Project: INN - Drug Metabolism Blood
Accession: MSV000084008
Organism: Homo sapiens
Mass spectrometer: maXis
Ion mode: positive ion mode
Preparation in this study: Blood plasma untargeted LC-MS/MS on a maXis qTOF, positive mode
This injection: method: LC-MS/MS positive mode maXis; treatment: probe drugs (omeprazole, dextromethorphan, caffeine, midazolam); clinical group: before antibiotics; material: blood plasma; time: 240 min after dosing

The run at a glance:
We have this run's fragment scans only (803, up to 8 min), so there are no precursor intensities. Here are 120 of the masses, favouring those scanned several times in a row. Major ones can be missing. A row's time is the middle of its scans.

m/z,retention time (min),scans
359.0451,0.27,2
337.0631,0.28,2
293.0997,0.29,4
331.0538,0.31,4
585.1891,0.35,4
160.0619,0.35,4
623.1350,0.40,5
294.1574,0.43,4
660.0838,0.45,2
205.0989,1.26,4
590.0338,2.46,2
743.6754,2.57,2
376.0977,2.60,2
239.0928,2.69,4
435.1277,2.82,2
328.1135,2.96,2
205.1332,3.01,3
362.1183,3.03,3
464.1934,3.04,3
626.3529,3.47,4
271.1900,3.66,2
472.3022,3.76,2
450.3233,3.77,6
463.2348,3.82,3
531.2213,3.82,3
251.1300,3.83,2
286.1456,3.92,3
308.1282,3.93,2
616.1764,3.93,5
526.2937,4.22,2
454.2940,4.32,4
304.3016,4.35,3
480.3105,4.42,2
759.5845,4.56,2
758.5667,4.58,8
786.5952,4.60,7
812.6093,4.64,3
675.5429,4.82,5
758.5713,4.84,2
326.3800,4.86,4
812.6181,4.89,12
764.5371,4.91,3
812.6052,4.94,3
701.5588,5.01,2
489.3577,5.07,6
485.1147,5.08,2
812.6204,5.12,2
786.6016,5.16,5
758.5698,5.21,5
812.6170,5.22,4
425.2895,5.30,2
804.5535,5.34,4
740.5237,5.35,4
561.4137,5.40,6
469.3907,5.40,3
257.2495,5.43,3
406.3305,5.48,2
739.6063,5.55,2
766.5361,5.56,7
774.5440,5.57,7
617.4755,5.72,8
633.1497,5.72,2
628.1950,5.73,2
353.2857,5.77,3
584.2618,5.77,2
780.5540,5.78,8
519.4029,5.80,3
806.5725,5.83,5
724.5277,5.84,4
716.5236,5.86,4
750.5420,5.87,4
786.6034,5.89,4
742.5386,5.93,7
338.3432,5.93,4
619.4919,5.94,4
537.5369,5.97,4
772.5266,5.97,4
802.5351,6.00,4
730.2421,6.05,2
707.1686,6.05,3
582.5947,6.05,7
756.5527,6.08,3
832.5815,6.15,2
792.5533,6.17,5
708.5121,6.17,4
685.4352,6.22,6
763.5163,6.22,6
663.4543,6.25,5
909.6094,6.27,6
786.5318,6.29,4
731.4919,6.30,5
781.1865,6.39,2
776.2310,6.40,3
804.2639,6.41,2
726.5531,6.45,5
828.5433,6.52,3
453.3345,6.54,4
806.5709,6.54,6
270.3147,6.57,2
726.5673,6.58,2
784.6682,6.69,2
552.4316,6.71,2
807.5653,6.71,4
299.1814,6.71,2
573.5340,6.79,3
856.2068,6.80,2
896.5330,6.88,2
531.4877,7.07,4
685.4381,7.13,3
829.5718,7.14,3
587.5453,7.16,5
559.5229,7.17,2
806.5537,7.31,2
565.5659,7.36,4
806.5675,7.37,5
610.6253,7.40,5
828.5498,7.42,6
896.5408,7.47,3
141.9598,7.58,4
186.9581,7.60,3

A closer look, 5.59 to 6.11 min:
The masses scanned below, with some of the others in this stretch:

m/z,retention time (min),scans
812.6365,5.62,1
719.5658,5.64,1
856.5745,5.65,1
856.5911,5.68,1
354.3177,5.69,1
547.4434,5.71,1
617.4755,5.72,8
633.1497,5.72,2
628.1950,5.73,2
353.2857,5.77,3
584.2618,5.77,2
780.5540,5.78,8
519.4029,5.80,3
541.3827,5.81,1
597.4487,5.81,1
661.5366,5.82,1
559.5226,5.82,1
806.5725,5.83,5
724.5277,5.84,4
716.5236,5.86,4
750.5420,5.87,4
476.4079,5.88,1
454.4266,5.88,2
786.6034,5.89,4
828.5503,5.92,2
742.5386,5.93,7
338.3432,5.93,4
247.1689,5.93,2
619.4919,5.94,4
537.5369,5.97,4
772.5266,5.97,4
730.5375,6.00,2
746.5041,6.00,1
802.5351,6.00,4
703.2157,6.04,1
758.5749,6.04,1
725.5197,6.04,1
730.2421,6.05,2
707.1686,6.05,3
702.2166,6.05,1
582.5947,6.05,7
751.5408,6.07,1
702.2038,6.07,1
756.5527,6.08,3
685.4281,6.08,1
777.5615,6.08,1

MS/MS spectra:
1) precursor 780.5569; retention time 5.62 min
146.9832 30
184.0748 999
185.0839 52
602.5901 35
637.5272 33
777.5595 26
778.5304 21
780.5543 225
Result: Likely the lipid PC 36:5 (C44H78NO8P, [M+H]+). Estimated probability 0.82.

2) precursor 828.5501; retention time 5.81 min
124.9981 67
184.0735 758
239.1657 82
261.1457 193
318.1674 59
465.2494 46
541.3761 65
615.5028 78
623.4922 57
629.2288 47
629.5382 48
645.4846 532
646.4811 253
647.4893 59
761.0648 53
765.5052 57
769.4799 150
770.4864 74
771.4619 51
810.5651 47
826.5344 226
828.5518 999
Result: Ion formula C46H80NNaO8P+; adduct and structure open. Estimated probability 0.93. Class: Glycerophospholipids. This ion alone may not settle the call.
Assigned peaks: m/z 239.1657 C14H23O3+ | m/z 769.4799 C43H71NaO8P+ | m/z 828.5518 C46H80NNaO8P+ precursor

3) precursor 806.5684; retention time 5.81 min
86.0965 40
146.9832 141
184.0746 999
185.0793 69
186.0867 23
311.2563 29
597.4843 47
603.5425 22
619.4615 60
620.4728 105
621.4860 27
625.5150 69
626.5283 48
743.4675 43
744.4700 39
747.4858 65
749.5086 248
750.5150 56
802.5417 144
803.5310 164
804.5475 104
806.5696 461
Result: C46H81NO8P+; most likely C46H80NO8P as [M+H]+. No structure assigned. Estimated probability 0.93. Class: Glycerophospholipids.
Assigned peaks: m/z 86.0965 C5H12N+ | m/z 146.9832 C4H4O4P+ | m/z 749.5086 C43H74O8P+ | m/z 806.5696 C46H81NO8P+ precursor

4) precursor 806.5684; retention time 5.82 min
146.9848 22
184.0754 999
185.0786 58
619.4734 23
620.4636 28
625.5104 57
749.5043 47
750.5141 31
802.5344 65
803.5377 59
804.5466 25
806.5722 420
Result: C46H81NO8P+; most likely C46H80NO8P as [M+H]+. No structure assigned. Estimated probability 0.84. Class: Glycerophospholipids.
Assigned peaks: m/z 749.5043 C43H74O8P+ | m/z 806.5722 C46H81NO8P+ precursor

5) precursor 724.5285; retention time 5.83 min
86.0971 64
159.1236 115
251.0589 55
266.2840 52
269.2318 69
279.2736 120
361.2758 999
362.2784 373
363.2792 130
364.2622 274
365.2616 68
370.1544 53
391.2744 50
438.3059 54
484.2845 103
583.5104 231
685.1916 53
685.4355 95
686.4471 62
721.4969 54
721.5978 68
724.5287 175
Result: C41H75NO7P+; most likely C41H74NO7P as [M+H]+. No structure assigned. Estimated probability 0.97. Class: Glycerophospholipids.
Assigned peaks: m/z 86.0971 C5H12N+ | m/z 266.2840 C18H36N+ | m/z 361.2758 C23H37O3+ | m/z 370.1544 C21H25NO3P+ | m/z 484.2845 C25H43NO6P+ | m/z 583.5104 C39H67O3+ | m/z 724.5287 C41H75NO7P+ precursor

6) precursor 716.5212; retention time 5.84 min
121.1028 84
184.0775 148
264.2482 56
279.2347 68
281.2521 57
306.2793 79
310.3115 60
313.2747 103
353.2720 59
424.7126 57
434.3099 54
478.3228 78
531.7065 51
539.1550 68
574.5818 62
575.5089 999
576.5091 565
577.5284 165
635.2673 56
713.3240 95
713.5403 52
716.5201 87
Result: Ion formula C39H75NO8P+; adduct and structure open. Estimated probability 0.99. Class: Glycerophospholipids.
Assigned peaks: m/z 121.1028 C9H13+ | m/z 184.0775 C12H10NO+ | m/z 279.2347 C18H31O2+ | m/z 306.2793 C20H36NO+ | m/z 310.3115 C20H40NO+ | m/z 313.2747 C19H37O3+ | m/z 575.5089 C37H67O4+ | m/z 576.5091 C33H71NO4P+ | m/z 716.5201 C39H75NO8P+ precursor

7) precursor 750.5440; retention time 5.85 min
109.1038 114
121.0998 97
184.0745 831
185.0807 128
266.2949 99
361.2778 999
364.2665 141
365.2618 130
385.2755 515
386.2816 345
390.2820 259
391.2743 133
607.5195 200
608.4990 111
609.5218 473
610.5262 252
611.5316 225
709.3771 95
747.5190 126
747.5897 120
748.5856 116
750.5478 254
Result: Best ion formula, uncertain: C43H77NO7P+. Estimated probability 0.83. Class: Glycerophospholipids.
Assigned peaks: m/z 121.0998 C9H13+ | m/z 607.5195 C38H72O3P+ | m/z 750.5478 C43H77NO7P+ precursor

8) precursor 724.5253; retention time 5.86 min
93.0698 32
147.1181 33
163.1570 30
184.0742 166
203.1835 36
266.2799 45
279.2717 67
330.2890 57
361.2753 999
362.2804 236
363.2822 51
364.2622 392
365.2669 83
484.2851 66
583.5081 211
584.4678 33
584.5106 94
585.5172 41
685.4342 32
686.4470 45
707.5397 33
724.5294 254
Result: Ion formula C41H75NO7P+; adduct and structure open. Estimated probability 0.99.
Assigned peaks: m/z 361.2753 C23H37O3+ | m/z 484.2851 C25H43NO6P+ | m/z 583.5081 C39H67O3+ | m/z 724.5294 C41H75NO7P+ precursor

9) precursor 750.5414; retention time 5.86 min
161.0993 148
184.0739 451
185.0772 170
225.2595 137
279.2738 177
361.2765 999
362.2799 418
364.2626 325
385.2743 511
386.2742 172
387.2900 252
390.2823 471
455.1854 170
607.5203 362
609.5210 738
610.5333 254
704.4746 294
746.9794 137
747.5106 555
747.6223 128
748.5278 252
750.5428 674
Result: Ion formula C43H77NO7P+; adduct and structure open. Estimated probability 0.98. Class: Glycerophospholipids.
Assigned peaks: m/z 225.2595 C16H33+ | m/z 387.2900 C25H39O3+ | m/z 607.5203 C38H72O3P+ | m/z 610.5333 C37H73NO3P+ | m/z 750.5428 C43H77NO7P+ precursor

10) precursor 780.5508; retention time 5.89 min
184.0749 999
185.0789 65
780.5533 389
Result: C44H79NO8P+; most likely C44H78NO8P as [M+H]+. No structure assigned. Estimated probability 0.89. Class: Glycerophospholipids.

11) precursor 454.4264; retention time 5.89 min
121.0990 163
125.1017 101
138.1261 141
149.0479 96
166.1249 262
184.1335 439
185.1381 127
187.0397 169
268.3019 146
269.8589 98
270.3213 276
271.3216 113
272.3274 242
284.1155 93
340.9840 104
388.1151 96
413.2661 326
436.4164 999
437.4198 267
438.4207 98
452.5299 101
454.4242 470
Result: Best ion formula, uncertain: C28H56NO3+.

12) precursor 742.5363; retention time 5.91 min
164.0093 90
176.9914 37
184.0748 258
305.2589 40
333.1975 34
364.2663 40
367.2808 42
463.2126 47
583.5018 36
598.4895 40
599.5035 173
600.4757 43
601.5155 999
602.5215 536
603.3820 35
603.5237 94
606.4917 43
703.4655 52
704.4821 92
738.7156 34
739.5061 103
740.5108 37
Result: Ion formula C41H77NO8P+; adduct and structure open. Estimated probability 0.99. Class: Glycerophospholipids.
Assigned peaks: m/z 164.0093 C4H7NO4P+ | m/z 367.2808 C22H39O4+ | m/z 599.5035 C39H67O4+ | m/z 600.4757 C34H67NO5P+ | m/z 601.5155 C39H69O4+

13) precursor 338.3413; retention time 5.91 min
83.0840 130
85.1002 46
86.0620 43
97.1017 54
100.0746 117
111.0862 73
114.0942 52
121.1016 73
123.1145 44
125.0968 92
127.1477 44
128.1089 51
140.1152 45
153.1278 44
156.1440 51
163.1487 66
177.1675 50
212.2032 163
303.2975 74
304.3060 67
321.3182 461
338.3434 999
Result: A weak lead: FA 22:1 amide, C22H43NO, [M+H]+. Estimated probability 0.67.
Assigned peaks: m/z 83.0840 C6H11+ | m/z 85.1002 C6H13+ | m/z 97.1017 C7H13+ | m/z 100.0746 C5H10NO+ | m/z 121.1016 C9H13+ | m/z 125.0968 C8H13O+ | m/z 127.1477 C9H19+ | m/z 128.1089 C7H14NO+ | m/z 153.1278 C10H17O+ | m/z 163.1487 C12H19+ | m/z 212.2032 C13H26NO+ | m/z 321.3182 C22H41O+ | m/z 338.3434 C22H44NO+ precursor

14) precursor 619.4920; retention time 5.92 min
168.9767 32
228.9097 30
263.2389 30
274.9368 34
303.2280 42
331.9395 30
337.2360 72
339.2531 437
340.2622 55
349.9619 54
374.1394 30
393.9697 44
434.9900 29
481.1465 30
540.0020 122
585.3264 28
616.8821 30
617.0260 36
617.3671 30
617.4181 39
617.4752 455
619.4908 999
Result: Best ion formula, uncertain: C36H68NaO6+. This ion alone may not settle the call.

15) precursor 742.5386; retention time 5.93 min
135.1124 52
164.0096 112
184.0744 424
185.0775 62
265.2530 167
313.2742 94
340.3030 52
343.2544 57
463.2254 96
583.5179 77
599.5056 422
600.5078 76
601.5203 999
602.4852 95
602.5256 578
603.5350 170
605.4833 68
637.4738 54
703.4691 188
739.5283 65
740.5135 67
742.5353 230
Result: Ion formula C41H77NO8P+; adduct and structure open. Estimated probability 0.94. Class: Glycerophospholipids. This scan alone may not settle the call.
Assigned peaks: m/z 164.0096 C4H7NO4P+ | m/z 265.2530 C18H33O+ | m/z 313.2742 C19H37O3+ | m/z 340.3030 C24H38N+ | m/z 583.5179 C36H72O3P+ | m/z 599.5056 C39H67O4+ | m/z 601.5203 C39H69O4+ | m/z 602.5256 C35H73NO4P+ | m/z 603.5350 C39H71O4+ | m/z 742.5353 C41H77NO8P+ precursor

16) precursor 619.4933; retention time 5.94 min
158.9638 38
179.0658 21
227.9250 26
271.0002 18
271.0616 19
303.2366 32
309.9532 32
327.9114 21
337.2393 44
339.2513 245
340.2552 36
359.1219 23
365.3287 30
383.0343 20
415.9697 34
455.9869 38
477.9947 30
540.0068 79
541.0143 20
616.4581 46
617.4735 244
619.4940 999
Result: Best ion formula, uncertain: C36H68NaO6+. This ion alone may not settle the call.

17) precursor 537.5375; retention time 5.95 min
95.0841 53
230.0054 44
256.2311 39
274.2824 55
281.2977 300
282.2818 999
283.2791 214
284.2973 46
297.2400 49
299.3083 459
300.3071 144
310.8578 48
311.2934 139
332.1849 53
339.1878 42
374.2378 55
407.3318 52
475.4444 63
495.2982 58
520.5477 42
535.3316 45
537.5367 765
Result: [M+H]+ of C34H68N2O2; a weak lead is N-[2-(hexadecanoylamino)ethyl]hexadecanamide, CCCCCCCCCCCCCCCC(=O)NCCNC(=O)CCCCCCCCCCCCCCC or something close to it. Estimated probability 0.63. Class: Fatty Acyls. This scan alone may not settle the call.
Assigned peaks: m/z 95.0841 C7H11+ | m/z 281.2977 C18H37N2+ | m/z 282.2818 C18H36NO+ | m/z 284.2973 C18H38NO+ | m/z 299.3083 C18H39N2O+ | m/z 311.2934 C20H39O2+ | m/z 537.5367 C34H69N2O2+ precursor

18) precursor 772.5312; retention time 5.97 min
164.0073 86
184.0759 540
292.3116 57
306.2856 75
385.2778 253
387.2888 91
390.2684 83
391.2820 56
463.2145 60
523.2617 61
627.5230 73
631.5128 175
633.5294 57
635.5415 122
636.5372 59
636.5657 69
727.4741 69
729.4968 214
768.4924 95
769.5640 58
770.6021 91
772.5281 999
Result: Best ion formula, uncertain: C43H76NNaO7P+. This ion alone may not settle the call. Estimated probability 0.84.
Assigned peaks: m/z 164.0073 C2H8NNaO4P+ | m/z 184.0759 C12H10NO+ | m/z 635.5415 C41H72NaO3+ | m/z 727.4741 C41H69NaO7P+ | m/z 772.5281 C43H76NNaO7P+ precursor

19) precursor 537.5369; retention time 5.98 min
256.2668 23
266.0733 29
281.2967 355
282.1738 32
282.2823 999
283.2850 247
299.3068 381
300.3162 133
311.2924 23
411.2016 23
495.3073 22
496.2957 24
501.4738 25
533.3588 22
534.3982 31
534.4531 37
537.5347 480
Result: [M+H]+ of C34H68N2O2; a weak lead is N-[2-(hexadecanoylamino)ethyl]hexadecanamide, CCCCCCCCCCCCCCCC(=O)NCCNC(=O)CCCCCCCCCCCCCCC or something close to it. Estimated probability 0.65. Class: Fatty Acyls.
Assigned peaks: m/z 281.2967 C18H37N2+ | m/z 282.2823 C18H36NO+ | m/z 299.3068 C18H39N2O+ | m/z 537.5347 C34H69N2O2+ precursor

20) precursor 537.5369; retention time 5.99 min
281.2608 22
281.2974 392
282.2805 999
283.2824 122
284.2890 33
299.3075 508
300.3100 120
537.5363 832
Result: [M+H]+ of C34H68N2O2; a weak lead is N-[2-(hexadecanoylamino)ethyl]hexadecanamide, CCCCCCCCCCCCCCCC(=O)NCCNC(=O)CCCCCCCCCCCCCCC or something close to it. Estimated probability 0.67.
Assigned peaks: m/z 281.2974 C18H37N2+ | m/z 282.2805 C18H36NO+ | m/z 299.3075 C18H39N2O+ | m/z 537.5363 C34H69N2O2+ precursor

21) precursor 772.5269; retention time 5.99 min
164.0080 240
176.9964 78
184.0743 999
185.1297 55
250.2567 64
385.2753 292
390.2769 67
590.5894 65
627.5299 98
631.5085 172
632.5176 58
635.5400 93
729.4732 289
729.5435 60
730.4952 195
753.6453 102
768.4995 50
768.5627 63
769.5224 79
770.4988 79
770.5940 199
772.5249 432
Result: Best ion formula, uncertain: C43H76NNaO7P+. Estimated probability 0.80. Class: Glycerophospholipids. This ion alone may not settle the call.
Assigned peaks: m/z 164.0080 C2H8NNaO4P+ | m/z 635.5400 C41H72NaO3+ | m/z 772.5249 C43H76NNaO7P+ precursor

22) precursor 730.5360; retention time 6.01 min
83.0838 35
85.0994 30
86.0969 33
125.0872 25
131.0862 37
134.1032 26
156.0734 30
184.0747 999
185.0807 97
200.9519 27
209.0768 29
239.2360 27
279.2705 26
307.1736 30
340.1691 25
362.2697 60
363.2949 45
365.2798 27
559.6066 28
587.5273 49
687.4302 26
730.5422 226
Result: Lipid: PC 32:2 (C40H76NO8P, [M+H]+).
Assigned peaks: m/z 362.2697 C22H36NO3+ | m/z 730.5422 C40H77NO8P+ precursor

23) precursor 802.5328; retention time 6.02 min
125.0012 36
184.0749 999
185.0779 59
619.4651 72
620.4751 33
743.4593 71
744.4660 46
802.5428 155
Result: Ion formula C44H78NNaO8P+; adduct and structure open. Estimated probability 0.94. Class: Glycerophospholipids.
Assigned peaks: m/z 743.4593 C41H69NaO8P+ | m/z 744.4660 C40H68NNaO8P+ | m/z 802.5428 C44H78NNaO8P+ precursor

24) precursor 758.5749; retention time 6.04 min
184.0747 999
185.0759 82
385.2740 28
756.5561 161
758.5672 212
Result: A weak lead: PC 34:2, C42H80NO8P, [M+H]+. Estimated probability 0.52.

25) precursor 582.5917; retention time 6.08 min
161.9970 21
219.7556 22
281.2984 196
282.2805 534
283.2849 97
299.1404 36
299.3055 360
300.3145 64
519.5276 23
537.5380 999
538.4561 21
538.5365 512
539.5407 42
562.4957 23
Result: Likely N-[2-(hexadecanoylamino)ethyl]octadecanamide, CCCCCCCCCCCCCCCCCC(=O)NCCNC(=O)CCCCCCCCCCCCCCC or a close isomer (C36H72N2O2, [M+NH4]+). Estimated probability 0.72.
Assigned peaks: m/z 281.2984 C18H37N2+ | m/z 282.2805 C18H36NO+ | m/z 299.3055 C18H39N2O+ | m/z 537.5380 C34H69N2O2+ | m/z 538.5365 C33H68N3O2+

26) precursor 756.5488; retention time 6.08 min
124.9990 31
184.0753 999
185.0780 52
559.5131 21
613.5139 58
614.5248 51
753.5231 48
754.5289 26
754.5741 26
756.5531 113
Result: C42H79NO8P+; most likely C42H78NO8P as [M+H]+. No structure assigned. Estimated probability 0.93. Class: Glycerophospholipids.
Assigned peaks: m/z 614.5248 C36H73NO4P+ | m/z 756.5531 C42H79NO8P+ precursor

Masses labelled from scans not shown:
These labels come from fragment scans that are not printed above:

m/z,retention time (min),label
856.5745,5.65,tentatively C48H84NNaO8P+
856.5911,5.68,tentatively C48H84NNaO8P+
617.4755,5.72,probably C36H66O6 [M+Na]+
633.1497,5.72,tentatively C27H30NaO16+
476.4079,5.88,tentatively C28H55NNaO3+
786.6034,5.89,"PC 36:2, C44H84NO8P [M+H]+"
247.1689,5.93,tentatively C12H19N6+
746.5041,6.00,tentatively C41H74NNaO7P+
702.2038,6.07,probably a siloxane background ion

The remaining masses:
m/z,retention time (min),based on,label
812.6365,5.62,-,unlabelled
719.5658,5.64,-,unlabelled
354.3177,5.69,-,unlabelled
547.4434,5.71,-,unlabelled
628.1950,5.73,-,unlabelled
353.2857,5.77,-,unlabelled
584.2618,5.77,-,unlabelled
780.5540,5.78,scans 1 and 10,"likely PC 36:5, C44H78NO8P [M+H]+"
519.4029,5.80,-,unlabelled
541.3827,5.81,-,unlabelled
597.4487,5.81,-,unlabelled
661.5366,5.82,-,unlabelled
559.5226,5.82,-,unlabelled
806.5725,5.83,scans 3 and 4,probably C46H80NO8P [M+H]+
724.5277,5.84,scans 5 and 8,probably C41H74NO7P [M+H]+
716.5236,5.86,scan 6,C39H75NO8P+
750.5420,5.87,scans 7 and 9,tentatively C43H77NO7P+
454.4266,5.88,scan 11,tentatively C28H56NO3+
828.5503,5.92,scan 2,probably C46H80NNaO8P+
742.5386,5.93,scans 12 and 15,C41H77NO8P+
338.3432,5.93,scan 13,"tentatively FA 22:1 amide, C22H43NO [M+H]+, usually a lab contaminant"
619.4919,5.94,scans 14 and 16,tentatively C36H68NaO6+
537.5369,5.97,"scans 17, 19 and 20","tentatively N-[2-(hexadecanoylamino)ethyl]hexadecanamide or an isomer, C34H68N2O2 [M+H]+, usually a lab contaminant"
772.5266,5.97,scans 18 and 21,tentatively C43H76NNaO7P+
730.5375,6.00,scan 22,"PC 32:2, C40H76NO8P [M+H]+"
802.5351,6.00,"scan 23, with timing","C44H78NNaO8P+, though it may just be [M+2Na-H]+ of the molecule that gives 758.5749 (tentatively PC 34:2)"
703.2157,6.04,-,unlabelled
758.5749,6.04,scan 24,"tentatively PC 34:2, C42H80NO8P [M+H]+"
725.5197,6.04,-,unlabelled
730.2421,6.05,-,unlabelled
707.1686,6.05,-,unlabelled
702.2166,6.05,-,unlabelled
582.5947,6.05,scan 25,"likely N-[2-(hexadecanoylamino)ethyl]octadecanamide or an isomer, C36H72N2O2 [M+NH4]+, usually a lab contaminant"
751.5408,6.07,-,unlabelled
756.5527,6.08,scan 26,probably C42H78NO8P [M+H]+
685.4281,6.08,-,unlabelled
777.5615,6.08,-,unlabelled